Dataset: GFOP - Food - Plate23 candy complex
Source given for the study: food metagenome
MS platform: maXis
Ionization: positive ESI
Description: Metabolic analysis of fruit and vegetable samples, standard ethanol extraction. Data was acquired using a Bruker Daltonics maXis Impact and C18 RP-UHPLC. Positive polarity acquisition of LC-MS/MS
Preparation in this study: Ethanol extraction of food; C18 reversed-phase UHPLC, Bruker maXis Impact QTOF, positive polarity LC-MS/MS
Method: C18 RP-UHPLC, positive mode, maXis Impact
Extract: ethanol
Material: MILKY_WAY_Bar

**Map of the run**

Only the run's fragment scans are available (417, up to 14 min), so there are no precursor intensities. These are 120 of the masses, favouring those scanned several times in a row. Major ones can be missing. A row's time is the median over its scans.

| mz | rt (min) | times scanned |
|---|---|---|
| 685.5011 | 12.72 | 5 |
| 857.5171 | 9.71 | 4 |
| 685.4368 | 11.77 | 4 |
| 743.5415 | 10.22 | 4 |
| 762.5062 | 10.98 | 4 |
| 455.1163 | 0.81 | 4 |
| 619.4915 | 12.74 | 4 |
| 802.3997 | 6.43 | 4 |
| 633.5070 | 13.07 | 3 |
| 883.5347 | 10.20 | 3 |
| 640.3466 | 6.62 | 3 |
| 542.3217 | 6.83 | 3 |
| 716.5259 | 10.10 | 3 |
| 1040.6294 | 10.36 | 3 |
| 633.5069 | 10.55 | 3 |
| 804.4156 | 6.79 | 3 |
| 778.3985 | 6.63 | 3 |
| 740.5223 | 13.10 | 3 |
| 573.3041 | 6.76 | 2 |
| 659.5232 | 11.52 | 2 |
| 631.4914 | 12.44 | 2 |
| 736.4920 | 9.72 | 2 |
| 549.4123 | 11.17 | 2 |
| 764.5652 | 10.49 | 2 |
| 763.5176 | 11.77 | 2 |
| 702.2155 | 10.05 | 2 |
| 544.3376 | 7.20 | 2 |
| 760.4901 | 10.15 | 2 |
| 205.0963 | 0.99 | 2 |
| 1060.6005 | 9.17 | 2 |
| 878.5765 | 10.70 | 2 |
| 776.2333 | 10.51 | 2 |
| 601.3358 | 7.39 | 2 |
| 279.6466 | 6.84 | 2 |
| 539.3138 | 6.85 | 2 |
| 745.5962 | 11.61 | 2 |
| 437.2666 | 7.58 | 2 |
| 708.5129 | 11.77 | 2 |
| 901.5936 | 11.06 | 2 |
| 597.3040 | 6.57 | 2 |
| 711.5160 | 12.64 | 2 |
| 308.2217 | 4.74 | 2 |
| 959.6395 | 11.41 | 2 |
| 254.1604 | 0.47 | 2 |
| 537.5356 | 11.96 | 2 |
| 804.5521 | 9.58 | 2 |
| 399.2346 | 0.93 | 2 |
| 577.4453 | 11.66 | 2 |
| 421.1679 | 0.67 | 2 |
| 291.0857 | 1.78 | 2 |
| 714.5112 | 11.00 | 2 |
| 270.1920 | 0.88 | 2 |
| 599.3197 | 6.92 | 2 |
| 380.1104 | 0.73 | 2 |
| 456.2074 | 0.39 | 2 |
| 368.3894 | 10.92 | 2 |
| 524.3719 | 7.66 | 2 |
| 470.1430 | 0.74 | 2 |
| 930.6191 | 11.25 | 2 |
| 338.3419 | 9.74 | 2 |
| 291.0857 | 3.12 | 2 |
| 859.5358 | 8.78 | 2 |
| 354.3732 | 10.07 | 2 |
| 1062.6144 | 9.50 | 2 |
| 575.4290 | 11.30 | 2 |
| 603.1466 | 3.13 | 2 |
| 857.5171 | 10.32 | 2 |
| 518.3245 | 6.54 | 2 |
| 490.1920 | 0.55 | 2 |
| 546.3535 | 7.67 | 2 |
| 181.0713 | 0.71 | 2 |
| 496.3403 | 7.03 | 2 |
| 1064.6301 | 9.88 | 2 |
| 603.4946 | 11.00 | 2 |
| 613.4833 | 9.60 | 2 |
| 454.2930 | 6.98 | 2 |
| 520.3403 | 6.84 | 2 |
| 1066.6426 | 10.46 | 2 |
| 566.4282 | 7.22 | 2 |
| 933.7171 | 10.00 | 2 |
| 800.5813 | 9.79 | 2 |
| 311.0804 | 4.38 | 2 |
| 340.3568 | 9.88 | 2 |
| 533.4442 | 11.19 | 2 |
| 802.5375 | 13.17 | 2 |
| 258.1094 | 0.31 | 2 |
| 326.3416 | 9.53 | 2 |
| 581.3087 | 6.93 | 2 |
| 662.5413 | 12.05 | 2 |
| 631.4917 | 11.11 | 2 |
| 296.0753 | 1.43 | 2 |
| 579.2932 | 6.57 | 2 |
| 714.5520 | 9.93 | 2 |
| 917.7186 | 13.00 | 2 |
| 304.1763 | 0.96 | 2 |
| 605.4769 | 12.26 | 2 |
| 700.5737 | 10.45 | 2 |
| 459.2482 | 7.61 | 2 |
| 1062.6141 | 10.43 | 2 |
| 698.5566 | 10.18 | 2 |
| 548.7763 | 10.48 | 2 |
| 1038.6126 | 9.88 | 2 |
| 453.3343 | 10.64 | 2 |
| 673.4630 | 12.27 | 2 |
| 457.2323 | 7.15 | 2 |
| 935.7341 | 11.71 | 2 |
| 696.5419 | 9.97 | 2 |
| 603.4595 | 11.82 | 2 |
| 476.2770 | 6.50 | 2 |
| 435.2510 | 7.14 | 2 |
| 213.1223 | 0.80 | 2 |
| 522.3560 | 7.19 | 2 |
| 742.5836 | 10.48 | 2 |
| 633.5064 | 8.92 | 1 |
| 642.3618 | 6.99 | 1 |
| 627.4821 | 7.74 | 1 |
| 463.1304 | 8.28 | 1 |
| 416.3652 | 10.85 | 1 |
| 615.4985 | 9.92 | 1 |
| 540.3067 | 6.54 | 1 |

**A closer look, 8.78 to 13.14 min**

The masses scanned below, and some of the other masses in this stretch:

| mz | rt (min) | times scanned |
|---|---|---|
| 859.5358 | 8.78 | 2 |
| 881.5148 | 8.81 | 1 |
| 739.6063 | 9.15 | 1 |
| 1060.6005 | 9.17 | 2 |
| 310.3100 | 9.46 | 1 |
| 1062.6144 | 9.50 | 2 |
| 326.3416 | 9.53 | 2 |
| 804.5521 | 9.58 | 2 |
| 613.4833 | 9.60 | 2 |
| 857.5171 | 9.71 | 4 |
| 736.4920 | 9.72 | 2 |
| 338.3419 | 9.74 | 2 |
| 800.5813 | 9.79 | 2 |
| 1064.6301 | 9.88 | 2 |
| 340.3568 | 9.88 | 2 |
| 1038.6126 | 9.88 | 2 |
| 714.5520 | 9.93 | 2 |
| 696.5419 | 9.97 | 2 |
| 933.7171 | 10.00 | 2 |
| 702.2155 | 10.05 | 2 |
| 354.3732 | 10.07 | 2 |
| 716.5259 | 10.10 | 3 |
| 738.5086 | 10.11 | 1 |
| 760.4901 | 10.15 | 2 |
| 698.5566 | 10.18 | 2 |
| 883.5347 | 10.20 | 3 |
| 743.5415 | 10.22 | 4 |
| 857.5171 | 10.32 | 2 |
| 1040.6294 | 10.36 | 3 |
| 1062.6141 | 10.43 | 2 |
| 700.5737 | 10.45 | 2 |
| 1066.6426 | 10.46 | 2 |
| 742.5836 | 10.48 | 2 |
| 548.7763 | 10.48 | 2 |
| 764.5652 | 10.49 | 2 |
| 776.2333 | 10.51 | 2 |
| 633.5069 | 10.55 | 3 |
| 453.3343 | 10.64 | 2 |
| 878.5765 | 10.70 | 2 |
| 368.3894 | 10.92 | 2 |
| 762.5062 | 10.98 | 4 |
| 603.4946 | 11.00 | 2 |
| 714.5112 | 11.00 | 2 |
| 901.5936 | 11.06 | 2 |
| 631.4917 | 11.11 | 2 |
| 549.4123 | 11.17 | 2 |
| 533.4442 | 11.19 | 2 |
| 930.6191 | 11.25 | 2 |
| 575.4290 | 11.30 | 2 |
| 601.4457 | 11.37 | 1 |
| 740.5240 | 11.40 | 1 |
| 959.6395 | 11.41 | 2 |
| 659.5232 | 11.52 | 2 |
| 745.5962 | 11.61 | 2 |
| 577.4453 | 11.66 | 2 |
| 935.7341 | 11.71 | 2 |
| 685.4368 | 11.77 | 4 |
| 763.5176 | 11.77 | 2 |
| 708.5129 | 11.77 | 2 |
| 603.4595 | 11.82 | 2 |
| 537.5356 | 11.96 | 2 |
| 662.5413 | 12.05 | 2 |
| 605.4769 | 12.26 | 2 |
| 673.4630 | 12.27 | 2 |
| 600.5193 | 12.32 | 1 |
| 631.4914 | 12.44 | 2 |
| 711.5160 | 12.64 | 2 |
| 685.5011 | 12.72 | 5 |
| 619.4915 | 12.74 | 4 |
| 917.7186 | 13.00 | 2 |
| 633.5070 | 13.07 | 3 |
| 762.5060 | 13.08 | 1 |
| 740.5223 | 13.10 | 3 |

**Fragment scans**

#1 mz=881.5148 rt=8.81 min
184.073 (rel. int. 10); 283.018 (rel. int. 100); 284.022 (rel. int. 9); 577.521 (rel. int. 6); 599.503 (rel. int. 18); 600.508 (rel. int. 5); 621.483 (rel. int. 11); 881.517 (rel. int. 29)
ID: C45H79NaO13P+; most likely C45H79O13P as [M+Na]+. No structure assigned. Likely class: Glycerophospholipids.

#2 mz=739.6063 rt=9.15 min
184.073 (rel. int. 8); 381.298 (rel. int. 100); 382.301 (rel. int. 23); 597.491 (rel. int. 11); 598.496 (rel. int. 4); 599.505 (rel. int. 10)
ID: The ion is C42H84NaO8+.

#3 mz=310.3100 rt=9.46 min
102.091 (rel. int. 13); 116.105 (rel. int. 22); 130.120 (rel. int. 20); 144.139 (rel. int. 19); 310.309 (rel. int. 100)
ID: The ion is C20H40NO+.

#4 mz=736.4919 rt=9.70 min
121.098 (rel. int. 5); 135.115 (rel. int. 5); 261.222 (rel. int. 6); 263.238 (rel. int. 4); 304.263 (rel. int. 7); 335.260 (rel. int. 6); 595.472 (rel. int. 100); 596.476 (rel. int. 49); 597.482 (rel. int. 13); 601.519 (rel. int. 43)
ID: [M+H]+ of PE 36:6, C41H70NO8P (rule-based lipid annotation).

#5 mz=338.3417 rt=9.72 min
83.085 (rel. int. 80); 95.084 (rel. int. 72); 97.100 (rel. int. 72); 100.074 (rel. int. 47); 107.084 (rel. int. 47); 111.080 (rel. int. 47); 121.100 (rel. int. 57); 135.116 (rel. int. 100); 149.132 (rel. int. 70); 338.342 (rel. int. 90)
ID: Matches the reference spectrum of FA 22:1 amide: C22H43NO, ion [M+H]+. The chain is known only by its carbons and double bonds. (fatty acid amide)

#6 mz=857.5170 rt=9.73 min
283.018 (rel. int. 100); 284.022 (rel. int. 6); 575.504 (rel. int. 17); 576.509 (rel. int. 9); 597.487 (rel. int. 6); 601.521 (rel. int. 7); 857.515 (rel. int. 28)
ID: C43H79NaO13P+; most likely C43H79O13P as [M+Na]+. No structure assigned. Likely class: Glycerophospholipids.

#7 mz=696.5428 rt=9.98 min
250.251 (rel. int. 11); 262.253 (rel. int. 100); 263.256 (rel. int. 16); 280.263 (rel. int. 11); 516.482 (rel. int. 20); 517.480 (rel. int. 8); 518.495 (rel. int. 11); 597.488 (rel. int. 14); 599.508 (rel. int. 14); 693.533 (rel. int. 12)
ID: Fragment formulas: 280.263 C18H34NO+, 262.253 C18H32N+. C40H74NO8+; most likely C40H73NO8 as [M+H]+. No structure assigned. Likely class: Sphingolipids.

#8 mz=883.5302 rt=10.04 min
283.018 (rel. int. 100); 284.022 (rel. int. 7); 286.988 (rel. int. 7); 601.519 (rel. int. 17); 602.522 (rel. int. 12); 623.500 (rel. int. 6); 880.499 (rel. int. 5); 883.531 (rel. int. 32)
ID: C45H81NaO13P+; most likely C45H81O13P as [M+Na]+. No structure assigned. Likely class: Glycerophospholipids.

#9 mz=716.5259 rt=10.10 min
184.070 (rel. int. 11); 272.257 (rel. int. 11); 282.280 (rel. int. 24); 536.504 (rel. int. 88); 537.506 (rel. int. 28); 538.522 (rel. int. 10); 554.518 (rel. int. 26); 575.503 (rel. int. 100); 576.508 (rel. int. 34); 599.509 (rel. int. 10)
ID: Fragment formulas: 575.503 C37H67O4+, 272.257 C16H34NO2+, 184.070 C5H15NO4P+. The ion is C39H75NO8P+. Likely class: Glycerophospholipids.

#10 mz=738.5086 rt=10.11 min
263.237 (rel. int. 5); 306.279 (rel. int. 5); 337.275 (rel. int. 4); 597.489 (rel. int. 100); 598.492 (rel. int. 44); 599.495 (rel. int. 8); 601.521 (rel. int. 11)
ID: Fragment formulas: 306.279 C20H36NO+, 263.237 C18H31O+. Lipid: PE 36:5 (C41H72NO8P, [M+H]+).

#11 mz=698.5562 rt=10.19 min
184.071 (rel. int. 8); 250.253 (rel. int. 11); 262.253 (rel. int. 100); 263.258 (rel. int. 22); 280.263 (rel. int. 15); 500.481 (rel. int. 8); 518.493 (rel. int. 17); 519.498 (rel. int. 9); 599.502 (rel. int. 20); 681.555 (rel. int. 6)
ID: Fragments: 599.502 C39H67O4+, 518.493 C34H64NO2+, 262.253 C18H32N+. C40H76NO8+; most likely C40H75NO8 as [M+H]+. No structure assigned. Likely class: Sphingolipids.

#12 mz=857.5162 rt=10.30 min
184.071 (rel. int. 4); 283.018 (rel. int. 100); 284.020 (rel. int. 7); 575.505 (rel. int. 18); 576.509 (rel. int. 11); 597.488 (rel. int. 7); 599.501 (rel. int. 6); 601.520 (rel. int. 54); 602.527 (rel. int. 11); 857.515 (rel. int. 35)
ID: Peaks explained: 599.501 C39H67O4+, 597.488 C34H71NaO4P+. C43H79NaO13P+; most likely C43H79O13P as [M+Na]+. No structure assigned. Likely class: Glycerophospholipids.

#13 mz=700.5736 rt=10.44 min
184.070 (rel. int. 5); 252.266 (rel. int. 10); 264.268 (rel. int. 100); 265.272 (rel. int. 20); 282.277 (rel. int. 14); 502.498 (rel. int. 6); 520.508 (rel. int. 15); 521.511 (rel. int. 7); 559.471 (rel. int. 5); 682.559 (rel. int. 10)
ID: Assigned ions: 682.559 C40H76NO7+, 520.508 C34H66NO2+, 282.277 C18H36NO+, 252.266 C17H34N+. [M+H]+ of HexCer 18:1;O2/16:0, C40H77NO8 (rule-based lipid annotation). Double-bond positions are not determined.

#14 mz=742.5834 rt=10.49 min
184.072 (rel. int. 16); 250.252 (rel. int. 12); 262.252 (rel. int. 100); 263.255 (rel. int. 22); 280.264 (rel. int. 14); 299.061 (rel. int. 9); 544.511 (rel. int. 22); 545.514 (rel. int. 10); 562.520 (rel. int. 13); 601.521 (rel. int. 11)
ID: Fragments: 262.252 C18H32N+, 250.252 C17H32N+. C42H80NO9+; most likely C42H79NO9 as [M+H]+. No structure assigned. Likely class: Sphingolipids.

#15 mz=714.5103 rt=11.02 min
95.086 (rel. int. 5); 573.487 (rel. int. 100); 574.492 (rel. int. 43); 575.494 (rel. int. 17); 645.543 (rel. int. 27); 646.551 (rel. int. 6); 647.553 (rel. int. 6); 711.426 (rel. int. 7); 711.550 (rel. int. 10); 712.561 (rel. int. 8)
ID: Fragments: 573.487 C37H65O4+, 95.086 C7H11+. Fragments are those of a phosphatidylethanolamine. Mass fits PE 34:3, C39H72NO8P, as [M+H]+.

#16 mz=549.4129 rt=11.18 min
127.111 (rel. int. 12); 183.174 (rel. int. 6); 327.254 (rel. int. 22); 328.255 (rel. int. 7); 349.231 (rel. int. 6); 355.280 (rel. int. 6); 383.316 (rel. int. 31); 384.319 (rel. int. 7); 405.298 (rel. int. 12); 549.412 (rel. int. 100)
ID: Tentative composition C31H58NaO6+. A better scan would help confirm this.

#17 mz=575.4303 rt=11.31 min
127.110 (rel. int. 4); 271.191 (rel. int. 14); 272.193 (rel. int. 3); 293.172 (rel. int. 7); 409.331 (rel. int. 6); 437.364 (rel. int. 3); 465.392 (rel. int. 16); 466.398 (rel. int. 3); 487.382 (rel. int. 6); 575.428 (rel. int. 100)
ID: Tentative composition C33H60NaO6+. A better scan would help confirm this.

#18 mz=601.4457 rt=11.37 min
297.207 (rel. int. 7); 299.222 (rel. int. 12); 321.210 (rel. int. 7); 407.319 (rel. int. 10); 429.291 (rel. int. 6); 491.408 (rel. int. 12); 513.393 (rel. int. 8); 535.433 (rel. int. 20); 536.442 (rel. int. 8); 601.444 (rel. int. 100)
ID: Tentative composition C35H62NaO6+.

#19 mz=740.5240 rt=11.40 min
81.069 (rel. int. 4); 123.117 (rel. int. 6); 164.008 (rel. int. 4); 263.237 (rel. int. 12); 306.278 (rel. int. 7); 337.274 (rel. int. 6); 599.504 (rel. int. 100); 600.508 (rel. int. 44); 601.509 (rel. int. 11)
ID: Fragment formulas: 306.278 C20H36NO+, 123.117 C9H15+, 81.069 C6H9+. Level 3: PE 36:4 | C41H74NO8P | [M+H]+.

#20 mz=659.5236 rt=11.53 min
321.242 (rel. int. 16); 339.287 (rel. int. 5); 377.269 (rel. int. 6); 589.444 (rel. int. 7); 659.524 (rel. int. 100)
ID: Peaks explained: 589.444 C36H61O6+, 339.287 C21H39O3+, 321.242 C20H33O3+. Tentative composition C41H71O6+.

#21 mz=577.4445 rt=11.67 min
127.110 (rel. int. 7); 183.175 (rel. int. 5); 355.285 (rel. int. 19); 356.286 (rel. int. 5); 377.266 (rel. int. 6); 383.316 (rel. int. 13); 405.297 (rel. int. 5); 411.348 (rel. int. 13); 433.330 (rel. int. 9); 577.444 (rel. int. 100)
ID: The ion is C33H62NaO6+. This ion alone may not settle the call.

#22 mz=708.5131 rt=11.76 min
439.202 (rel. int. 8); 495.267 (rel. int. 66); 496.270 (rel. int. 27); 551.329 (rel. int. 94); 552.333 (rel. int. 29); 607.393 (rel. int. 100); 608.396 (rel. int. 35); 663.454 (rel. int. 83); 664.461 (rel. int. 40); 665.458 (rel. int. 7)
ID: Tentative formulas, best first: C37H75NO9P+, score 0.15.

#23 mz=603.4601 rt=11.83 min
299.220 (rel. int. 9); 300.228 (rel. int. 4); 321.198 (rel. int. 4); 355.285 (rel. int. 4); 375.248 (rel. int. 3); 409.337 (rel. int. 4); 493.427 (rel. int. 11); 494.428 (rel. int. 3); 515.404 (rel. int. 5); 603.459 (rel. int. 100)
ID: Assigned ions: 409.337 C27H46NaO+, 299.220 C17H31O4+. The ion is C35H64NaO6+. Likely class: Glycerolipids.

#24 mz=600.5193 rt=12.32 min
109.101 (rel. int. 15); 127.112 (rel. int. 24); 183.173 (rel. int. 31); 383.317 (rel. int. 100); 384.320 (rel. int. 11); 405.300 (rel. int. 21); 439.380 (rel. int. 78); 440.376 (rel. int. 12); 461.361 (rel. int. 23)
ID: The ion is C35H70NO6+. A better scan would help confirm this.

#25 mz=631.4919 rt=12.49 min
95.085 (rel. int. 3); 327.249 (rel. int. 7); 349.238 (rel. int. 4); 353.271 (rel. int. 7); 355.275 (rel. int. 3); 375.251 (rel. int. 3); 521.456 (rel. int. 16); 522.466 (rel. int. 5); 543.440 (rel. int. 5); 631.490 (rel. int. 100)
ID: Fragment formulas: 521.456 C33H61O4+, 95.085 C7H11+. Tentative composition C37H68NaO6+.

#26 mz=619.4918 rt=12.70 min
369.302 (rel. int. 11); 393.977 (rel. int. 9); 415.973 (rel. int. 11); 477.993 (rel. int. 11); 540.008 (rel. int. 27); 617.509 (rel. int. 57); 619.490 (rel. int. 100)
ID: The ion is C36H68NaO6+. A better scan would help confirm this.

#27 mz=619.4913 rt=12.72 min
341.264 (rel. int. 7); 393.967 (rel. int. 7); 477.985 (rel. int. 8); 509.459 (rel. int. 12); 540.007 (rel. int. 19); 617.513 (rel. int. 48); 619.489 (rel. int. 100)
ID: The ion is C36H68NaO6+. A better scan would help confirm this.

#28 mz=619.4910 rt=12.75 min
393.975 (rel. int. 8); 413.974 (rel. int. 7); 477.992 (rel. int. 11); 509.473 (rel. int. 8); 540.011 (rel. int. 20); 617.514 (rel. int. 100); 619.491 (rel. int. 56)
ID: The ion is C36H68NaO6+. A better scan would help confirm this. Much of the strong signal is not assigned to this ion.

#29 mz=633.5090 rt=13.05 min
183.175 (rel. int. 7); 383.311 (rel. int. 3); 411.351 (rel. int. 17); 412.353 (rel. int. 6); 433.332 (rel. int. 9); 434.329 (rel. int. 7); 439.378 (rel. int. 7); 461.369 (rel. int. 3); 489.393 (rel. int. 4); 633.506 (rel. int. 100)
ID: Tentative composition C37H70NaO6+. A better scan would help confirm this.

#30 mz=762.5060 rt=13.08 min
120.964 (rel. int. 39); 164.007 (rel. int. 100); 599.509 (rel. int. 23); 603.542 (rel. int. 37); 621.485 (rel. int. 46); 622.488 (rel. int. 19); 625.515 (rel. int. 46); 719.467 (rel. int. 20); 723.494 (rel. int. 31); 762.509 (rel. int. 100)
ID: Assigned ions: 723.494 C41H72O8P+, 625.515 C41H69O4+, 621.485 C41H65O4+. Lipid: PE 38:7 (C43H72NO8P, [M+H]+).

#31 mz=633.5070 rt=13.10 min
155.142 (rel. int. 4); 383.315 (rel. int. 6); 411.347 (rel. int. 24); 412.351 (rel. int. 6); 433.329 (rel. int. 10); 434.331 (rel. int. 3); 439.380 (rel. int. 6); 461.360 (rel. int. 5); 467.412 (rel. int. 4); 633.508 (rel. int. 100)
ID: By mass alone: 155.142 C10H19O+.

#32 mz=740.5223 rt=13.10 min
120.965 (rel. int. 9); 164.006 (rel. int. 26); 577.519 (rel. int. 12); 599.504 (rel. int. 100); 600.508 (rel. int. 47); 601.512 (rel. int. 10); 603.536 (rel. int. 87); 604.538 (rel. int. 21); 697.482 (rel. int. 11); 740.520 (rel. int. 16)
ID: Tentative composition C41H75NO8P+. A better scan would help confirm this.

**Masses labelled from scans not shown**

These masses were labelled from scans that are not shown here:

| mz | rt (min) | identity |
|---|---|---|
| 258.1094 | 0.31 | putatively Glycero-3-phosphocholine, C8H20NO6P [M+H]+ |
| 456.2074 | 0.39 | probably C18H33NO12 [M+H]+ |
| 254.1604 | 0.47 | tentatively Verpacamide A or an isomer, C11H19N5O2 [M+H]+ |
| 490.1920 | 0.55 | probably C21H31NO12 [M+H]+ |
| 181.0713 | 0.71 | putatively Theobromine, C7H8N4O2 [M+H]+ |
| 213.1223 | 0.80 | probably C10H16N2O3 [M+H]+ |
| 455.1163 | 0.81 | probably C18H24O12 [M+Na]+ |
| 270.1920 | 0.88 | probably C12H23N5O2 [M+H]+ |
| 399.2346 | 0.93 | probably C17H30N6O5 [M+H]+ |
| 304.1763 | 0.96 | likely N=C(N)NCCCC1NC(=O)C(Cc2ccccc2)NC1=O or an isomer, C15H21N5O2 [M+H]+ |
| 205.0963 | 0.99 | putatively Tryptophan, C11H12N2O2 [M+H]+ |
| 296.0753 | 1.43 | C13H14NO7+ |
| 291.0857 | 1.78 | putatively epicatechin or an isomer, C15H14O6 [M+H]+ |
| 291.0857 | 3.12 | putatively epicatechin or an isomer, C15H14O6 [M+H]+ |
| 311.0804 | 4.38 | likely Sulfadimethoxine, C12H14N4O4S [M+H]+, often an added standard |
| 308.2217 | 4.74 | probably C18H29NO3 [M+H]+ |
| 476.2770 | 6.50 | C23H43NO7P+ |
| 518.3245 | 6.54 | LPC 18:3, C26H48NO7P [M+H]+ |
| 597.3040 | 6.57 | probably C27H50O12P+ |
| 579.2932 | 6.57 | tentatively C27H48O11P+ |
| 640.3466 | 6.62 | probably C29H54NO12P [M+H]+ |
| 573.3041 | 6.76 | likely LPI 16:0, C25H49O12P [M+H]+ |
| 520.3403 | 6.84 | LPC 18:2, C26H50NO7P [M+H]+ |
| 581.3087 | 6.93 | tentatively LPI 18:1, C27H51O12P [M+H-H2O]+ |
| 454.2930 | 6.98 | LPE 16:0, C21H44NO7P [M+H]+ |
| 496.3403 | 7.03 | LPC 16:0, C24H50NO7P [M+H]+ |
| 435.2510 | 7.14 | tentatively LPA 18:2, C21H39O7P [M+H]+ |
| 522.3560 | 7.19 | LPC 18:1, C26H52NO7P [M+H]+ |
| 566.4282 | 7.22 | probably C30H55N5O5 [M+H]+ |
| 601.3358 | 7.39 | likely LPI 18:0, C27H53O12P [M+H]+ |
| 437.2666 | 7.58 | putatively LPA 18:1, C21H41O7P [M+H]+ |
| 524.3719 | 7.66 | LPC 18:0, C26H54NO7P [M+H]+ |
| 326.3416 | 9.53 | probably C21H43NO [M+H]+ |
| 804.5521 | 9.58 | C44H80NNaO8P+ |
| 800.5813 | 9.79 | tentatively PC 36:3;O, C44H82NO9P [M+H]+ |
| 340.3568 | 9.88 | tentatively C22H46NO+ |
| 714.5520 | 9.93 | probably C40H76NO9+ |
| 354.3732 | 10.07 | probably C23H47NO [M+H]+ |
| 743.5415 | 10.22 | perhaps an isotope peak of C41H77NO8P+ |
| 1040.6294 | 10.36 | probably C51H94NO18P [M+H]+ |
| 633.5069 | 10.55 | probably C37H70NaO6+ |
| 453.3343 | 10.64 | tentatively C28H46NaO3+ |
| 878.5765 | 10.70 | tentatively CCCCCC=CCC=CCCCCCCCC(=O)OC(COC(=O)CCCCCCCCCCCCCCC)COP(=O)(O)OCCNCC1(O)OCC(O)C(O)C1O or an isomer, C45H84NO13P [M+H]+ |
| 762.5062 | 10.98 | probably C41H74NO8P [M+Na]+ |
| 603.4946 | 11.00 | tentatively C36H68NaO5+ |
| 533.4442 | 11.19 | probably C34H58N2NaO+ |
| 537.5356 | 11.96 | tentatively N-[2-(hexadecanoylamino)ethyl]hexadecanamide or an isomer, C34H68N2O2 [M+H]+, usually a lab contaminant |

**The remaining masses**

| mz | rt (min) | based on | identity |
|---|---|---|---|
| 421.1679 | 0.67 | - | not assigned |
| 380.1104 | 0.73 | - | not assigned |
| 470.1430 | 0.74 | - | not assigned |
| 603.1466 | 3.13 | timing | probably [2M+Na]+ of the molecule that gives 291.0857 (putatively epicatechin or an isomer) |
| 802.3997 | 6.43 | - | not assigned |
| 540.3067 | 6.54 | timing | probably [M+Na]+ of the molecule that gives 518.3245 (LPC 18:3) |
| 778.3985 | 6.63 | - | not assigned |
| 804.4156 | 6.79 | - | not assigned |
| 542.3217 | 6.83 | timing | probably [M+Na]+ of the molecule that gives 520.3403 (LPC 18:2) |
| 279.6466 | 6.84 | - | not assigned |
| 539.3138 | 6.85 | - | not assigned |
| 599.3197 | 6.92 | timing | probably [M+H]+ of the molecule that gives 581.3087 (tentatively LPI 18:1) |
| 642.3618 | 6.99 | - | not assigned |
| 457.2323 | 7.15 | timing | probably [M+Na]+ of the molecule that gives 435.2510 (tentatively LPA 18:2) |
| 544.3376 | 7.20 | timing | probably [M+Na]+ of the molecule that gives 522.3560 (LPC 18:1) |
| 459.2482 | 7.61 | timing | probably [M+Na]+ of the molecule that gives 437.2666 (putatively LPA 18:1) |
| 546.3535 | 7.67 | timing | probably [M+Na]+ of the molecule that gives 524.3719 (LPC 18:0) |
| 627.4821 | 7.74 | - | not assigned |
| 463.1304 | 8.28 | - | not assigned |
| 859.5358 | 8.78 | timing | probably [M+H]+ of the molecule that gives 881.5148 (C45H79O13P) |
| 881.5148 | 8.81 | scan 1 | probably C45H79O13P [M+Na]+ |
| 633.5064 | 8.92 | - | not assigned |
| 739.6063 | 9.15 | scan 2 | C42H84NaO8+ |
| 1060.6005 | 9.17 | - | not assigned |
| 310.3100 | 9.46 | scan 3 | C20H40NO+ |
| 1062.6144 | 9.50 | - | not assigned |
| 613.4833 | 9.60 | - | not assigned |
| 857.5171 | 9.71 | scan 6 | probably C43H79O13P [M+Na]+ |
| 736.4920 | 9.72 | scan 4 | PE 36:6, C41H70NO8P [M+H]+ |
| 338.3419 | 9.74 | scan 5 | putatively FA 22:1 amide, C22H43NO [M+H]+, usually a lab contaminant |
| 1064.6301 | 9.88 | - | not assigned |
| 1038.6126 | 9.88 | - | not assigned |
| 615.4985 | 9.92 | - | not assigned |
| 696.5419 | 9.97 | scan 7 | probably C40H73NO8 [M+H]+ |
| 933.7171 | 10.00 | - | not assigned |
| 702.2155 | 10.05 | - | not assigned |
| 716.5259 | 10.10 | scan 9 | C39H75NO8P+ |
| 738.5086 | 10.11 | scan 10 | PE 36:5, C41H72NO8P [M+H]+ |
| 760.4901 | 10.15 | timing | probably [M+Na]+ of the molecule that gives 738.5086 (PE 36:5) |
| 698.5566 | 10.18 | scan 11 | probably C40H75NO8 [M+H]+ |
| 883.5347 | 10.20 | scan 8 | probably C45H81O13P [M+Na]+ |
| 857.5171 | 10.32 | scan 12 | probably C43H79O13P [M+Na]+ |
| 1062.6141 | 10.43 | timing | probably [M+Na]+ of the molecule that gives 1040.6294 (C51H94NO18P) |
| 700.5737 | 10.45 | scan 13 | HexCer 18:1;O2/16:0, C40H77NO8 [M+H]+ |
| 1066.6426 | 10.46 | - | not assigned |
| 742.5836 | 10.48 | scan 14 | probably C42H79NO9 [M+H]+ |
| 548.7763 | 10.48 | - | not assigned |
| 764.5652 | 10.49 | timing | probably [M+Na]+ of the molecule that gives 742.5836 (C42H79NO9) |
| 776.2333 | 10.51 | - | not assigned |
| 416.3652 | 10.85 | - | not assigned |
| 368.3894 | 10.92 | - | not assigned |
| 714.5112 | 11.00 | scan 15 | PE 34:3, C39H72NO8P [M+H]+ |
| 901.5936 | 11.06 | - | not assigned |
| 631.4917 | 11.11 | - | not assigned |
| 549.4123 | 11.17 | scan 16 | tentatively C31H58NaO6+ |
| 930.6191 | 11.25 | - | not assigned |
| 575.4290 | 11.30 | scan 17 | tentatively C33H60NaO6+ |
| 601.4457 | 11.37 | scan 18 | tentatively C35H62NaO6+ |
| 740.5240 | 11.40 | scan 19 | PE 36:4, C41H74NO8P [M+H]+ |
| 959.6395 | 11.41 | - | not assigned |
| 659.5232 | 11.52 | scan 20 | tentatively C41H71O6+ |
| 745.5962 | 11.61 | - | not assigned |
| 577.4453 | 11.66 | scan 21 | probably C33H62NaO6+ |
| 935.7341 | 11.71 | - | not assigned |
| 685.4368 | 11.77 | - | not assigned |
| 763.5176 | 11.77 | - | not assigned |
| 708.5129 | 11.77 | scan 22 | not assigned |
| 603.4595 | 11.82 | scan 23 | C35H64NaO6+ |
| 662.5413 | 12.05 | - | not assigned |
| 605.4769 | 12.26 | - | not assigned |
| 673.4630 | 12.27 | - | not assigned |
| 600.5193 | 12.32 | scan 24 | probably C35H70NO6+ |
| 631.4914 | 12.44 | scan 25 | tentatively C37H68NaO6+ |
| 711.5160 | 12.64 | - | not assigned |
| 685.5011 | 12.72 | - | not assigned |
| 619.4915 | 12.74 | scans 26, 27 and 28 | probably C36H68NaO6+ |
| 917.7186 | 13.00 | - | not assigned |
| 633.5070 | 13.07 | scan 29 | tentatively C37H70NaO6+ |
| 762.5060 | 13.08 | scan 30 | PE 38:7, C43H72NO8P [M+H]+ |
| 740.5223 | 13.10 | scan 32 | tentatively C41H75NO8P+ |
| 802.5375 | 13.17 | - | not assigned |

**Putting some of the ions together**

- At 3.12 min, 2 masses probably come from one molecule, putatively epicatechin or an isomer (C15H14O6): 291.0857 [M+H]+ and 603.1466 [2M+Na]+.
- At 6.54 min, 2 masses probably come from one molecule, LPC 18:3 (C26H48NO7P): 518.3245 [M+H]+ and 540.3067 [M+Na]+.
- At 6.84 min, 2 masses probably come from one molecule, LPC 18:2 (C26H50NO7P): 520.3403 [M+H]+ and 542.3217 [M+Na]+.
- At 6.93 min, 2 masses probably come from one molecule, tentatively LPI 18:1 (C27H51O12P): 581.3087 [M+H-H2O]+ and 599.3197 [M+H]+.
- At 7.14 min, 2 masses probably come from one molecule, tentatively LPA 18:2 (C21H39O7P): 435.2510 [M+H]+ and 457.2323 [M+Na]+.
- At 7.19 min, 2 masses probably come from one molecule, LPC 18:1 (C26H52NO7P): 522.3560 [M+H]+ and 544.3376 [M+Na]+.
- At 7.58 min, 2 masses probably come from one molecule, putatively LPA 18:1 (C21H41O7P): 437.2666 [M+H]+ and 459.2482 [M+Na]+.
- At 7.66 min, 2 masses probably come from one molecule, LPC 18:0 (C26H54NO7P): 524.3719 [M+H]+ and 546.3535 [M+Na]+.
- At 8.81 min, 2 masses probably come from one molecule, C45H79O13P: 881.5148 [M+Na]+ and 859.5358 [M+H]+.
- At 10.11 min, 2 masses probably come from one molecule, PE 36:5 (C41H72NO8P): 738.5086 [M+H]+ and 760.4901 [M+Na]+.
- At 10.36 min, 2 masses probably come from one molecule, C51H94NO18P: 1040.6294 [M+H]+ and 1062.6141 [M+Na]+.
- At 10.48 min, 2 masses probably come from one molecule, C42H79NO9: 742.5836 [M+H]+ and 764.5652 [M+Na]+.